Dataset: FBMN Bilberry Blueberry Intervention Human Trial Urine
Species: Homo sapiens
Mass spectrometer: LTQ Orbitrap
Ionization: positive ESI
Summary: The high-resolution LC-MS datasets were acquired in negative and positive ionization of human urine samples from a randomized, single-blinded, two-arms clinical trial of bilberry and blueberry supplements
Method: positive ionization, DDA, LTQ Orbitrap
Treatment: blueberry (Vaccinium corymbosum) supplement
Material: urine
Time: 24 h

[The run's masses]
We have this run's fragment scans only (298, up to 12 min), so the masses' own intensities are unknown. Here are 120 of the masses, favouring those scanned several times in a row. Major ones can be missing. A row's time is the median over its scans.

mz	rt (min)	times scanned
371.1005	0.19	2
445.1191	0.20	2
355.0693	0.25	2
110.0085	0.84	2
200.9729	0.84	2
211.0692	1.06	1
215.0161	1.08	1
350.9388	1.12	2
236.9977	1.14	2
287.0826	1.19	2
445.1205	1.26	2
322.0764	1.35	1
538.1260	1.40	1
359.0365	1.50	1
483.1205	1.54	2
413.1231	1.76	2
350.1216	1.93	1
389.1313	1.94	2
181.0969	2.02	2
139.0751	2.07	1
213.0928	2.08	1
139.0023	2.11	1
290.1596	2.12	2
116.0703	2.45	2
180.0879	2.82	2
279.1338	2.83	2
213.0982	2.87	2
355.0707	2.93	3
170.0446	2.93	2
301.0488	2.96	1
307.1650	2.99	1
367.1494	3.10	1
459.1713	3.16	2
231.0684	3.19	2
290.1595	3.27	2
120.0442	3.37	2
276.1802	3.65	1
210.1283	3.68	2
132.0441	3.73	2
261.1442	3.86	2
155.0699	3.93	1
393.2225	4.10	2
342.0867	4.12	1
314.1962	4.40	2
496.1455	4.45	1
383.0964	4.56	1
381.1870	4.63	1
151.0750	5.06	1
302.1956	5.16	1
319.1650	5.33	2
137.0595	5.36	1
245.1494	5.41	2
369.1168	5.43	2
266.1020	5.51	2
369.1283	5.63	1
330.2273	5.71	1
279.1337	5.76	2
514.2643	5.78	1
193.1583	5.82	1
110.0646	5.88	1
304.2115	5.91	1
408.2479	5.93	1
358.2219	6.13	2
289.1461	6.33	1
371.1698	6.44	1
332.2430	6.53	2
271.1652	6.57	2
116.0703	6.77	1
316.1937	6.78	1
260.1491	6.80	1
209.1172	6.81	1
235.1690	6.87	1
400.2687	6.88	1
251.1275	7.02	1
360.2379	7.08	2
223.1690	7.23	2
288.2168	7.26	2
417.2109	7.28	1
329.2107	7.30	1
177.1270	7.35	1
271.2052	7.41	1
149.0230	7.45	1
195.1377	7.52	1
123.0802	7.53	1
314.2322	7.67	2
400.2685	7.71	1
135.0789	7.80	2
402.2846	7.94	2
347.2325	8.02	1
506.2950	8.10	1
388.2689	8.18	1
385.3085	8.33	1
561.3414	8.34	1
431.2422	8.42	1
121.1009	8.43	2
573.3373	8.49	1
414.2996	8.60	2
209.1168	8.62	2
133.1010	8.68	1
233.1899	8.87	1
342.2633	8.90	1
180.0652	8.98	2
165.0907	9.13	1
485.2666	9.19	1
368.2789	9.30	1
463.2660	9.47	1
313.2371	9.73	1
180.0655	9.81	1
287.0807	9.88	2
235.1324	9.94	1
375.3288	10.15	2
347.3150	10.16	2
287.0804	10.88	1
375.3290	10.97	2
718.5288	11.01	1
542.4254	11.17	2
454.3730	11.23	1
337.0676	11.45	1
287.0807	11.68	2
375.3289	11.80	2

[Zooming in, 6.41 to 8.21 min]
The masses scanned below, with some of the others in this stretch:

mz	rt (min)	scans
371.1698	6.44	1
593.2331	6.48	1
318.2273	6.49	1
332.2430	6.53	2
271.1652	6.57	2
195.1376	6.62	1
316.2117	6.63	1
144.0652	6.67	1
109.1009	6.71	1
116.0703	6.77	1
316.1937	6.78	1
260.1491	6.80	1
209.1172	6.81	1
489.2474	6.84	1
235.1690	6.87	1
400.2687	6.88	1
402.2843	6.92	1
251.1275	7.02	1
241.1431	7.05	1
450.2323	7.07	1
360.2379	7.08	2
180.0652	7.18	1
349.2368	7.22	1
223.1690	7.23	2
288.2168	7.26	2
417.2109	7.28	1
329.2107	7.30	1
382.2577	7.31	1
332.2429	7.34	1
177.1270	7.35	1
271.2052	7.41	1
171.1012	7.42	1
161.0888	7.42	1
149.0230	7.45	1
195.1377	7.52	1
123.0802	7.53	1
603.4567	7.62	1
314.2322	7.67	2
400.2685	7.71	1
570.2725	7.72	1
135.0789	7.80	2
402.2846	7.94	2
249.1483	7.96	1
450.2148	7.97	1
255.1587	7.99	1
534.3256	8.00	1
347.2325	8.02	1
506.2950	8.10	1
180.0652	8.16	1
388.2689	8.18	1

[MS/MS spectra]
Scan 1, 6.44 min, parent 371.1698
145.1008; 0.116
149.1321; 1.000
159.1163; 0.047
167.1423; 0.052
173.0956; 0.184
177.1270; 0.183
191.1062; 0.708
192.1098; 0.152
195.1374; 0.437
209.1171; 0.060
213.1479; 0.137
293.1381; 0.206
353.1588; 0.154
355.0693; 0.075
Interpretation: C18H27O8+; most likely C18H26O8 as [M+H]+. No structure assigned.
Peak assignments: 145.1008: C11H13+ | 149.1321: C11H17+ | 159.1163: C12H15+ | 167.1423: C11H19O+ | 173.0956: C12H13O+ (C6H14O7 lost) | 177.1270: C12H17O+ (C6H10O7 lost) | 191.1062: C12H15O2+ (C6H12O6 lost) | 195.1374: C12H19O2+ (C6H8O6 lost) | 209.1171: C12H17O3+ (C6H10O5 lost) | 213.1479: C12H21O3+ (C6H6O5 lost) | 293.1381: C16H21O5+ (C2H6O3 lost) | 353.1588: C18H25O7+ (H2O lost)

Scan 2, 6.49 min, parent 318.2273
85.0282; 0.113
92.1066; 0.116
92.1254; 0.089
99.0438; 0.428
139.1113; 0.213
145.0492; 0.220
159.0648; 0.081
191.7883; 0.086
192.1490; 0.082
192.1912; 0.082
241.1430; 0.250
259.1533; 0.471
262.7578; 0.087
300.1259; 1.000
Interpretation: Ion formula probably C16H32NO5+. This scan alone may not settle the call.
Peak assignments: 85.0282: C4H5O2+ | 99.0438: C5H7O2+ | 139.1113: C9H15O+ (C7H17NO4 lost) | 145.0492: C6H9O4+ (C10H23NO lost) | 159.0648: C7H11O4+ (C9H21NO lost) | 241.1430: C13H21O4+ | 259.1533: C13H23O5+ (C3H9N lost)

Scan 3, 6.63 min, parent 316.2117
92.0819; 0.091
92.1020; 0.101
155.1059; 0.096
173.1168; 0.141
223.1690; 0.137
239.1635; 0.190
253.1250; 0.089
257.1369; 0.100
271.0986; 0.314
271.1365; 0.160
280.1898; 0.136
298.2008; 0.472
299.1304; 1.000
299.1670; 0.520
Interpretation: Ion formula probably C16H30NO5+. Some main peaks are unassigned, so the spectrum may be mixed.

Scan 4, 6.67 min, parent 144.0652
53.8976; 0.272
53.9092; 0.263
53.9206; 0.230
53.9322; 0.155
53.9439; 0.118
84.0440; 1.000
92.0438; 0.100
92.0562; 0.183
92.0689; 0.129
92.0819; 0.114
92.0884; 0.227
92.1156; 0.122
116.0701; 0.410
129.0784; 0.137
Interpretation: Ion formula C6H10NO3+; adduct and structure open. Some main peaks are unassigned, so the spectrum may be mixed.

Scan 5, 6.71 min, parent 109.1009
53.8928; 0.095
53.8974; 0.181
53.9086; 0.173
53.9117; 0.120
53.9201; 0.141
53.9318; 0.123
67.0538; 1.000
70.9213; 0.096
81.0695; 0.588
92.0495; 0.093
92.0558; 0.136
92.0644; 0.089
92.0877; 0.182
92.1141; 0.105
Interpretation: Ion formula C8H13+; adduct and structure open.
Peak assignments: 67.0538: C5H7+ (C3H6 lost) | 81.0695: C6H9+ (C2H4 lost)

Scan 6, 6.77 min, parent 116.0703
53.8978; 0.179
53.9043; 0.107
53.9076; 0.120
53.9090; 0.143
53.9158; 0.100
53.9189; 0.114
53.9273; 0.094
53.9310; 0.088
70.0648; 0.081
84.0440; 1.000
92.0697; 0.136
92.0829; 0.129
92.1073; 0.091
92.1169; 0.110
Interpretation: C5H10NO2+; most likely C5H9NO2 as [M+H]+. No structure assigned.

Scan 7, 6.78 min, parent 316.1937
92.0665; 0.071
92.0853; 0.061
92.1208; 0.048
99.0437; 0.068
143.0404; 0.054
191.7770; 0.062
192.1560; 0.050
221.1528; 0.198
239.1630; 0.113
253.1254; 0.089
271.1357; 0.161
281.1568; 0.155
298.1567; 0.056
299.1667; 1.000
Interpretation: Ion formula probably C16H30NO3S+.
Peak assignments: 99.0437: C5H7O2+ | 221.1528: C14H21O2+ | 239.1630: C14H23O3+ (C2H7NS lost) | 253.1254: C14H21O2S+ | 271.1357: C14H23O3S+ (C2H7N lost) | 281.1568: C16H25O2S+ (H2O + NH3 lost) | 299.1667: C16H27O3S+ (NH3 lost)

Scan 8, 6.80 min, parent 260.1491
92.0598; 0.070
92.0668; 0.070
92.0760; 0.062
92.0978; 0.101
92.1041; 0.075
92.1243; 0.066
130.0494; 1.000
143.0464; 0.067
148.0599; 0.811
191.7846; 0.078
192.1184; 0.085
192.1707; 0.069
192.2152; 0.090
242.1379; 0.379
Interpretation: C12H22NO5+; most likely C12H21NO5 as [M+H]+. No structure assigned. Class: Carboxylic acids and derivatives.
Candidates for C12H21NO5 [M+H]+, with the chance of each: Glu-C7:0, CCCCCCC(=O)NC(CCC(=O)O)C(=O)O (in silico), p=0.11 | 2-(2-methylhexanoylamino)pentanedioic acid, CCCCC(C)C(=O)NC(CCC(=O)O)C(=O)O, p=0.07 | 2-(3-methylhexanoylamino)pentanedioic acid, CCCC(C)CC(=O)NC(CCC(=O)O)C(=O)O, p=0.05 | 2-(heptanoylamino)-4-methoxy-4-oxobutanoic acid, CCCCCCC(=O)NC(CC(=O)OC)C(=O)O, p=0.04 | none of these, p=0.73
Peak assignments: 130.0494: C5H8NO3+ (C7H14O2 lost) | 148.0599: C5H10NO4+ (C7H12O lost) | 242.1379: C12H20NO4+ (H2O lost)

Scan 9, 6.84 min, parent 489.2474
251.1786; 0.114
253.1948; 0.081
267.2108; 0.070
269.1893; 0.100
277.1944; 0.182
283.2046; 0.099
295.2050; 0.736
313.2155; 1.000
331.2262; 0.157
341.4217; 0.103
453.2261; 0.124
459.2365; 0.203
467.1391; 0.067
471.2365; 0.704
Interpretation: Ion formula C27H37O8+; adduct and structure open.
Peak assignments: 251.1786: C19H23+ | 253.1948: C19H25+ | 267.2108: C20H27+ | 269.1893: C19H25O+ | 277.1944: C21H25+ | 283.2046: C20H27O+ | 295.2050: C21H27O+ (C6H10O7 lost) | 313.2155: C21H29O2+ (C6H8O6 lost) | 331.2262: C21H31O3+ (C6H6O5 lost) | 453.2261: C27H33O6+ (2 H2O lost) | 459.2365: C26H35O7+ (CH2O lost) | 471.2365: C27H35O7+ (H2O lost)

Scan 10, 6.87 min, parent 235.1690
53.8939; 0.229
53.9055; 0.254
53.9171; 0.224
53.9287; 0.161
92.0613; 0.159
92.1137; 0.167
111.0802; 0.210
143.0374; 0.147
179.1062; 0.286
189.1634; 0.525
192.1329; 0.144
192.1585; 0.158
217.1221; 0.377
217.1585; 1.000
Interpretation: C15H23O2+; most likely C15H22O2 as [M+H]+. No structure assigned.
Peak assignments: 92.0613: C7H8+• | 111.0802: C7H11O+ (C8H12O lost) | 179.1062: C11H15O2+ (C4H8 lost) | 189.1634: C14H21+ (CH2O2 lost) | 217.1585: C15H21O+ (H2O lost)

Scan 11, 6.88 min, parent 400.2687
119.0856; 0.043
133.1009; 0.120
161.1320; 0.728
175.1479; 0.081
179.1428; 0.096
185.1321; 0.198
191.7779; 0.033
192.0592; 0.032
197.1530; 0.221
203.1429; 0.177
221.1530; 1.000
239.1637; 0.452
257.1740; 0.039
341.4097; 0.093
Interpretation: Ion formula C21H38NO6+; adduct and structure open. Class: Fatty Acyls.
Peak assignments: 119.0856: C9H11+ | 133.1009: C10H13+ | 161.1320: C12H17+ | 175.1479: C13H19+ | 179.1428: C12H19O+ | 185.1321: C14H17+ | 197.1530: C12H21O2+ | 203.1429: C14H19O+ | 221.1530: C14H21O2+ (C7H17NO4 lost) | 239.1637: C14H23O3+ (C7H15NO3 lost)

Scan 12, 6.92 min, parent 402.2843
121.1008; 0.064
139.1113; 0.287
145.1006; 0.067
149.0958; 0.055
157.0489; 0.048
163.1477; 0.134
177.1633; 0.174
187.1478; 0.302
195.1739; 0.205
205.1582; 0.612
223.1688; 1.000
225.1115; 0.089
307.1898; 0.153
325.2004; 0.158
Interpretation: Ion formula C21H40NO6+; adduct and structure open. Class: Fatty Acyls.
Peak assignments: 121.1008: C9H13+ | 139.1113: C9H15O+ | 145.1006: C11H13+ | 149.0958: C10H13O+ | 157.0489: C7H9O4+ | 163.1477: C12H19+ | 177.1633: C13H21+ | 187.1478: C14H19+ | 195.1739: C13H23O+ | 205.1582: C14H21O+ | 223.1688: C14H23O2+ (C7H17NO4 lost) | 307.1898: C18H27O4+ | 325.2004: C18H29O5+

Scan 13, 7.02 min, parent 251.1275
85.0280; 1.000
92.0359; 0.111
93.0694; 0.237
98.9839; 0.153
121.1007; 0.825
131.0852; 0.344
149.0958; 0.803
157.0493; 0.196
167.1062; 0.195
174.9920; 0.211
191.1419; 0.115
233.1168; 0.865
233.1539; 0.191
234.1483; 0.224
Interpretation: Ion formula C14H19O4+; adduct and structure open.
Candidates for C14H18O4 [M+H]+, with the chance of each: C=C(CO)C(=O)OC1CC2CC1C1C2CC2OC21, p=0.10 | CC1OC1C(=O)OC1CC2CC1C1CC3OC3C21, p=0.07 | C=C(CO)C(=O)OC1CC2CC1C1C3CC(O3)C21, p=0.05 | none of these, p=0.78
Peak assignments: 85.0280: C4H5O2+ (C10H14O2 lost) | 93.0694: C7H9+ (C7H10O4 lost) | 121.1007: C9H13+ (C5H6O4 lost) | 131.0852: C10H11+ (C4H8O4 lost) | 149.0958: C10H13O+ (C4H6O3 lost) | 157.0493: C7H9O4+ (C7H10 lost) | 167.1062: C10H15O2+ (C4H4O2 lost) | 233.1168: C14H17O3+ (H2O lost)

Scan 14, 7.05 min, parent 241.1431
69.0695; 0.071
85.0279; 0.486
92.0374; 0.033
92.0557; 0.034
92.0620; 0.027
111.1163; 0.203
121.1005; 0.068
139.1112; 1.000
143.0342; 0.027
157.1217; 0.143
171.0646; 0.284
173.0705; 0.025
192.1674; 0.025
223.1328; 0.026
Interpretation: Ion formula C13H21O4+; adduct and structure open.
Peak assignments: 69.0695: C5H9+ (C8H12O4 lost) | 85.0279: C4H5O2+ (C9H16O2 lost) | 111.1163: C8H15+ (C5H6O4 lost) | 121.1005: C9H13+ (C4H8O4 lost) | 139.1112: C9H15O+ (C4H6O3 lost) | 157.1217: C9H17O2+ (C4H4O2 lost) | 171.0646: C8H11O4+ (C5H10 lost)

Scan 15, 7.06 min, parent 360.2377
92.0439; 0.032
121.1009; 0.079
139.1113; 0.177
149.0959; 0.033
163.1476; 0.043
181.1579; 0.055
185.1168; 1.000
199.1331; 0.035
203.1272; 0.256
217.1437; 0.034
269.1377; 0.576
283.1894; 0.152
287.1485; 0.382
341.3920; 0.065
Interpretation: Ion formula probably C18H34NO6+.
Peak assignments: 121.1009: C9H13+ | 139.1113: C9H15O+ | 163.1476: C12H19+ (C6H15NO6 lost) | 181.1579: C12H21O+ (C6H13NO5 lost) | 185.1168: C10H17O3+ (C8H17NO3 lost) | 203.1272: C10H19O4+ (C8H15NO2 lost) | 283.1894: C16H27O4+ (C2H7NO2 lost) | 287.1485: C14H23O6+ (C4H11N lost)

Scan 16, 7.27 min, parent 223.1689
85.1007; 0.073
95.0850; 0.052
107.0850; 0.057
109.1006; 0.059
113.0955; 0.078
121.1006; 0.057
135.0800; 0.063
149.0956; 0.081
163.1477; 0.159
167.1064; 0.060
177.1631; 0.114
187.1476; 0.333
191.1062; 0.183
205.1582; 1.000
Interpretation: Ion formula C14H23O2+; adduct and structure open.
Peak assignments: 85.1007: C6H13+ (C8H10O2 lost) | 95.0850: C7H11+ (C7H12O2 lost) | 107.0850: C8H11+ (C6H12O2 lost) | 109.1006: C8H13+ (C6H10O2 lost) | 113.0955: C7H13O+ (C7H10O lost) | 121.1006: C9H13+ (C5H10O2 lost) | 135.0800: C9H11O+ (C5H12O lost) | 149.0956: C10H13O+ (C4H10O lost) | 163.1477: C12H19+ (C2H4O2 lost) | 167.1064: C10H15O2+ (C4H8 lost) | 177.1631: C13H21+ (CH2O2 lost) | 187.1476: C14H19+ (2 H2O lost) | 205.1582: C14H21O+ (H2O lost)

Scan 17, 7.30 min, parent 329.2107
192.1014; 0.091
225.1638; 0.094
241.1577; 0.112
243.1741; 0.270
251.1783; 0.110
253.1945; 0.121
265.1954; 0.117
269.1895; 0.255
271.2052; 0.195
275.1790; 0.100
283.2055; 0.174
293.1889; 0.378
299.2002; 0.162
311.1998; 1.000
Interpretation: Ion formula C21H29O3+; adduct and structure open.
Peak assignments: 225.1638: C17H21+ (C4H8O3 lost) | 241.1577: C17H21O+ (C4H8O2 lost) | 243.1741: C17H23O+ (C4H6O2 lost) | 251.1783: C19H23+ (C2H6O3 lost) | 253.1945: C19H25+ (C2H4O3 lost) | 265.1954: C20H25+ (CH2O2 + H2O lost) | 269.1895: C19H25O+ (C2H4O2 lost) | 271.2052: C19H27O+ (C2H2O2 lost) | 275.1790: C21H23+ (3 H2O lost) | 283.2055: C20H27O+ (CH2O2 lost) | 293.1889: C21H25O+ (2 H2O lost) | 299.2002: C20H27O2+ (CH2O lost) | 311.1998: C21H27O2+ (H2O lost)

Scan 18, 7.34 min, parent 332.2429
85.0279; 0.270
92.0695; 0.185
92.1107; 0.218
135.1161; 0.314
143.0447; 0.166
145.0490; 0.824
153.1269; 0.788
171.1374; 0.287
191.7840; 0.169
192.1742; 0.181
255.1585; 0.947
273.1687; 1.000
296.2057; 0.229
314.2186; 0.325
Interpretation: Mass differences fit C3H9N to 273.1687.

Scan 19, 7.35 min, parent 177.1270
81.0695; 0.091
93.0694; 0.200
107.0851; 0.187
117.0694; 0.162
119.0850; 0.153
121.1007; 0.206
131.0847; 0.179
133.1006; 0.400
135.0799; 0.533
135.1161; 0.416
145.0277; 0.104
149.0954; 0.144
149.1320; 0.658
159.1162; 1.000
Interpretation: Ion formula C12H17O+; adduct and structure open.
Peak assignments: 81.0695: C6H9+ (C6H8O lost) | 93.0694: C7H9+ (C5H8O lost) | 107.0851: C8H11+ (C4H6O lost) | 117.0694: C9H9+ (C3H8O lost) | 119.0850: C9H11+ (C3H6O lost) | 121.1007: C9H13+ (C3H4O lost) | 131.0847: C10H11+ (C2H6O lost) | 133.1006: C10H13+ (C2H4O lost) | 135.0799: C9H11O+ (C3H6 lost) | 135.1161: C10H15+ (C2H2O lost) | 149.0954: C10H13O+ (C2H4 lost) | 149.1320: C11H17+ (CO lost) | 159.1162: C12H15+ (H2O lost)

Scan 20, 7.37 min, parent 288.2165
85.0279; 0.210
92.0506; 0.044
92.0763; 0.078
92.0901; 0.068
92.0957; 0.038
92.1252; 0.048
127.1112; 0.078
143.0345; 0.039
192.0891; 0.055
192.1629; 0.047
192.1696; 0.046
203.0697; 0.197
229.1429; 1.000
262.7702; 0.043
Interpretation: Ion formula C15H30NO4+; adduct and structure open. Class: Fatty Acyls.
Peak assignments: 85.0279: C4H5O2+ | 127.1112: C8H15O+ (C7H15NO3 lost) | 229.1429: C12H21O4+ (C3H9N lost)

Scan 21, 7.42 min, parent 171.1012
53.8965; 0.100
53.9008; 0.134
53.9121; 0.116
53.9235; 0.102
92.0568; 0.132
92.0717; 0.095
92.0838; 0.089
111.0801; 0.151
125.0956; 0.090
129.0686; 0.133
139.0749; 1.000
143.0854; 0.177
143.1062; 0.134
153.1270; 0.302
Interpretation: Ion formula C9H15O3+; adduct and structure open.
Peak assignments: 111.0801: C7H11O+ (C2H4O2 lost) | 125.0956: C8H13O+ (CH2O2 lost) | 139.0749: C8H11O2+ (CH4O lost) | 143.1062: C8H15O2+ (CO lost)

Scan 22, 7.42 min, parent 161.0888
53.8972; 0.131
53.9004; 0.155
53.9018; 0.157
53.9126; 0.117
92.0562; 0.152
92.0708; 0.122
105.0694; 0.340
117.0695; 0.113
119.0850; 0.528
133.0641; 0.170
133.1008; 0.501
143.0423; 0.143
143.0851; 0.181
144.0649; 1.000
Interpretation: Not annotated.

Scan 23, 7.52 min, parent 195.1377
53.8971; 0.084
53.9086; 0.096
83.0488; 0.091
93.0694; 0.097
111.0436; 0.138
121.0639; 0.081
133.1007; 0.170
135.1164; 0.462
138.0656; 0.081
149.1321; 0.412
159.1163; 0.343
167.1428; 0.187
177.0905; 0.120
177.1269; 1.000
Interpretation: Ion formula C12H19O2+; adduct and structure open.
Peak assignments: 83.0488: C5H7O+ (C7H12O lost) | 93.0694: C7H9+ (C5H10O2 lost) | 111.0436: C6H7O2+ (C6H12 lost) | 121.0639: C8H9O+ (C4H10O lost) | 133.1007: C10H13+ (C2H6O2 lost) | 135.1164: C10H15+ (C2H4O2 lost) | 149.1321: C11H17+ (CH2O2 lost) | 159.1163: C12H15+ (2 H2O lost) | 167.1428: C11H19O+ (CO lost) | 177.1269: C12H17O+ (H2O lost)

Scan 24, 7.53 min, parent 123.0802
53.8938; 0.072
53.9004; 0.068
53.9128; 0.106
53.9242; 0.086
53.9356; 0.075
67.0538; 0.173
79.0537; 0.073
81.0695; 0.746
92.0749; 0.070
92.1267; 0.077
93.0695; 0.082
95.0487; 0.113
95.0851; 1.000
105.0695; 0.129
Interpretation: Ion formula C8H11O+; adduct and structure open.
Peak assignments: 67.0538: C5H7+ (C3H4O lost) | 79.0537: C6H7+ (C2H4O lost) | 81.0695: C6H9+ (C2H2O lost) | 93.0695: C7H9+ (CH2O lost) | 95.0487: C6H7O+ (C2H4 lost) | 95.0851: C7H11+ (CO lost) | 105.0695: C8H9+ (H2O lost)

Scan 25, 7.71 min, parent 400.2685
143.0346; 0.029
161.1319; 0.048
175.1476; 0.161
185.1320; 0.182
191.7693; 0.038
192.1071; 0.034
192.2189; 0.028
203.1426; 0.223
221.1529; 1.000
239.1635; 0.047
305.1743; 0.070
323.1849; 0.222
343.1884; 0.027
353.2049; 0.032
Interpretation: Ion formula C21H38NO6+; adduct and structure open. Class: Fatty Acyls.
Peak assignments: 161.1319: C12H17+ | 175.1476: C13H19+ | 185.1320: C14H17+ | 203.1426: C14H19O+ | 221.1529: C14H21O2+ (C7H17NO4 lost) | 239.1635: C14H23O3+ (C7H15NO3 lost) | 305.1743: C18H25O4+ | 323.1849: C18H27O5+

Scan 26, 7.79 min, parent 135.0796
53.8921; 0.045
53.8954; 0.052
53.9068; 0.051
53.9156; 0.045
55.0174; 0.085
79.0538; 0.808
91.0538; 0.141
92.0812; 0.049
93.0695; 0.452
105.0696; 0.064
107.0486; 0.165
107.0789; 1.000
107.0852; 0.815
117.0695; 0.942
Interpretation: C9H11O+; most likely C9H10O as [M+H]+. No structure assigned.
Candidates for C9H10O [M+H]+, with the chance of each: 2-Phenylpropanal, CC(C=O)c1ccccc1, p=0.21 | Indanol, OC1CCc2ccccc21, p=0.16 | 3-cyclohexa-2,4-dien-1-ylprop-2-enal, O=CC=CC1C=CC=CC1, p=0.05 | 2,3,3a,7a-tetrahydroinden-1-one, O=C1CCC2C=CC=CC12, p=0.05 | 4-cyclopenta-2,4-dien-1-ylbut-3-en-2-one, CC(=O)C=CC1C=CC=C1, p=0.05 | none of these, p=0.48
Peak assignments: 55.0174: C3H3O+ (C6H8 lost) | 79.0538: C6H7+ (C3H4O lost) | 91.0538: C7H7+ (C2H4O lost) | 93.0695: C7H9+ (C2H2O lost) | 105.0696: C8H9+ (CH2O lost) | 107.0486: C7H7O+ (C2H4 lost) | 107.0852: C8H11+ (CO lost) | 117.0695: C9H9+ (H2O lost)

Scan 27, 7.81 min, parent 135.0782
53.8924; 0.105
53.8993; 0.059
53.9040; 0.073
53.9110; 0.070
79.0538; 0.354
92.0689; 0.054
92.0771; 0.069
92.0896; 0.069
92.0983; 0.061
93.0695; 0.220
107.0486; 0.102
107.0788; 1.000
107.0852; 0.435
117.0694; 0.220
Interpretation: No annotation.

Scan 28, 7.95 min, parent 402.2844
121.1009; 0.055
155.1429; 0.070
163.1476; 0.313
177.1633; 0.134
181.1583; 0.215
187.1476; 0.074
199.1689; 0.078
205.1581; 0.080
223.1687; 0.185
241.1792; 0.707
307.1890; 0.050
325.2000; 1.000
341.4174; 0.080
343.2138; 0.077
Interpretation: Ion formula C21H40NO6+; adduct and structure open. Class: Fatty Acyls.
Peak assignments: 121.1009: C9H13+ | 155.1429: C10H19O+ | 163.1476: C12H19+ | 177.1633: C13H21+ | 181.1583: C12H21O+ | 187.1476: C14H19+ | 199.1689: C12H23O2+ | 205.1581: C14H21O+ | 223.1687: C14H23O2+ (C7H17NO4 lost) | 241.1792: C14H25O3+ (C7H15NO3 lost) | 307.1890: C18H27O4+ | 325.2000: C18H29O5+

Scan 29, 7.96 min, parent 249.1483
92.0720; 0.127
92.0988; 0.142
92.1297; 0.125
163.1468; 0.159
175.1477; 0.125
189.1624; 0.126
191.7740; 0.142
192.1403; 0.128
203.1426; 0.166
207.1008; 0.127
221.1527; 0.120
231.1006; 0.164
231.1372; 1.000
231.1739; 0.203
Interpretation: C15H21O3+; most likely C15H20O3 as [M+H]+. No structure assigned.
Peak assignments: 163.1468: C12H19+ (C3H2O3 lost) | 175.1477: C13H19+ (C2H2O3 lost) | 203.1426: C14H19O+ (CH2O2 lost) | 207.1008: C12H15O3+ (C3H6 lost) | 221.1527: C14H21O2+ (CO lost) | 231.1372: C15H19O2+ (H2O lost)

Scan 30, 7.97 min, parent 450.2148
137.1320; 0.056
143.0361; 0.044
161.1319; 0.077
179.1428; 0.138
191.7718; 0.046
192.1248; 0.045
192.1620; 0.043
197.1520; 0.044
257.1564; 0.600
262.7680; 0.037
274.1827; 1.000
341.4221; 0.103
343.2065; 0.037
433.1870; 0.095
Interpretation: Mass differences fit C6H8O6 to 274.1827.

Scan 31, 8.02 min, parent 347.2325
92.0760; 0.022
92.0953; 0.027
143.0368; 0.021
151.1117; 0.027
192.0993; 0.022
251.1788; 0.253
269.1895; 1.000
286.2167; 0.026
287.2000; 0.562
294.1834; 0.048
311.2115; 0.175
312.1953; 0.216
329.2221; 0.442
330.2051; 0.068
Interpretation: C20H31N2O3+; most likely C20H30N2O3 as [M+H]+. No structure assigned. Class: Steroids and steroid derivatives.
Candidates for C20H30N2O3 [M+H]+, with the chance of each: CC12CC(O)C3C(CCC4=CC(NC(N)=O)CCC43C)C1CCC2=O, p=0.15 | none of these, p=0.85
Peak assignments: 251.1788: C19H23+ | 269.1895: C19H25O+ (CH6N2O2 lost) | 287.2000: C19H27O2+ (CH4N2O lost) | 294.1834: C20H24NO+ (2 H2O + NH3 lost) | 311.2115: C20H27N2O+ (2 H2O lost) | 312.1953: C20H26NO2+ (H2O + NH3 lost) | 329.2221: C20H29N2O2+ (H2O lost) | 330.2051: C20H28NO3+ (NH3 lost)

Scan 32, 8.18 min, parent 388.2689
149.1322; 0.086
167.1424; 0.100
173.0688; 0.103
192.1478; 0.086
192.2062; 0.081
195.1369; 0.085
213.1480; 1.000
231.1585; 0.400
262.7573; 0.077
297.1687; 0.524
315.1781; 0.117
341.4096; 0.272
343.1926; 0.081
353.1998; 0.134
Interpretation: Ion formula probably C20H38NO6+.
Peak assignments: 149.1322: C11H17+ | 167.1424: C11H19O+ | 195.1369: C12H19O2+ (C8H19NO4 lost) | 213.1480: C12H21O3+ (C8H17NO3 lost) | 231.1585: C12H23O4+ (C8H15NO2 lost)

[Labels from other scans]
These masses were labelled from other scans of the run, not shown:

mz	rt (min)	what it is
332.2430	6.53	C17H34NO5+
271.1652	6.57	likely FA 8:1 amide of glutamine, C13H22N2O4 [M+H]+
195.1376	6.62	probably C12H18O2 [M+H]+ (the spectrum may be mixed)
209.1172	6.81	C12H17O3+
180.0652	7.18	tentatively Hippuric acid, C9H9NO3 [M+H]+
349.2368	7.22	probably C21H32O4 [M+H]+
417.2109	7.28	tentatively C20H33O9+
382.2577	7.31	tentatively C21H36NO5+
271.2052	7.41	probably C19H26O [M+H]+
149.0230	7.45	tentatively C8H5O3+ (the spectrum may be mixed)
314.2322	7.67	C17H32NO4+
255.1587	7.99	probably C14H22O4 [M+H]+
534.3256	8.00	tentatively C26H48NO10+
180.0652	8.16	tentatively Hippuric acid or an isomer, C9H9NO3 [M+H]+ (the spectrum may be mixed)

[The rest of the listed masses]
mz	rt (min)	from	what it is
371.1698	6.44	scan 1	probably C18H26O8 [M+H]+
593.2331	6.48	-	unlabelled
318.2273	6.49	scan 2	tentatively C16H32NO5+
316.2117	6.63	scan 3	tentatively C16H30NO5+ (the spectrum may be mixed)
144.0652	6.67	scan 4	probably C6H10NO3+ (the spectrum may be mixed)
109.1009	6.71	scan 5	C8H13+
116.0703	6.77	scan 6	probably C5H9NO2 [M+H]+
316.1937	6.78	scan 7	tentatively C16H30NO3S+
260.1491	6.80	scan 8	probably C12H21NO5 [M+H]+
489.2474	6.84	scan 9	C27H37O8+
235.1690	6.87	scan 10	probably C15H22O2 [M+H]+
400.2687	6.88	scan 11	C21H38NO6+
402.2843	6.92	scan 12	C21H40NO6+
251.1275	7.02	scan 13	C14H19O4+
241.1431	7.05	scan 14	C13H21O4+
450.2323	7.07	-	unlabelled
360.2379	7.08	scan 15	tentatively C18H34NO6+
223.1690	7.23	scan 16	C14H23O2+
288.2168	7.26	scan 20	C15H30NO4+
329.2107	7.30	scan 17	C21H29O3+
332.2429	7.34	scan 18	unlabelled
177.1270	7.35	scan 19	C12H17O+
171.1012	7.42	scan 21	C9H15O3+
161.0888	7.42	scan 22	unlabelled
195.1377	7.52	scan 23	C12H19O2+
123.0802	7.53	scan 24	C8H11O+
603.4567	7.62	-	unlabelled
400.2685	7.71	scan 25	C21H38NO6+
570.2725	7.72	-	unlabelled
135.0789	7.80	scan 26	probably C9H10O [M+H]+
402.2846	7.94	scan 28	C21H40NO6+
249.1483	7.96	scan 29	probably C15H20O3 [M+H]+
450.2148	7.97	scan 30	unlabelled
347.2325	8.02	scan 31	probably C20H30N2O3 [M+H]+
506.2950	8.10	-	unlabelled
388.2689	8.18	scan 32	tentatively C20H38NO6+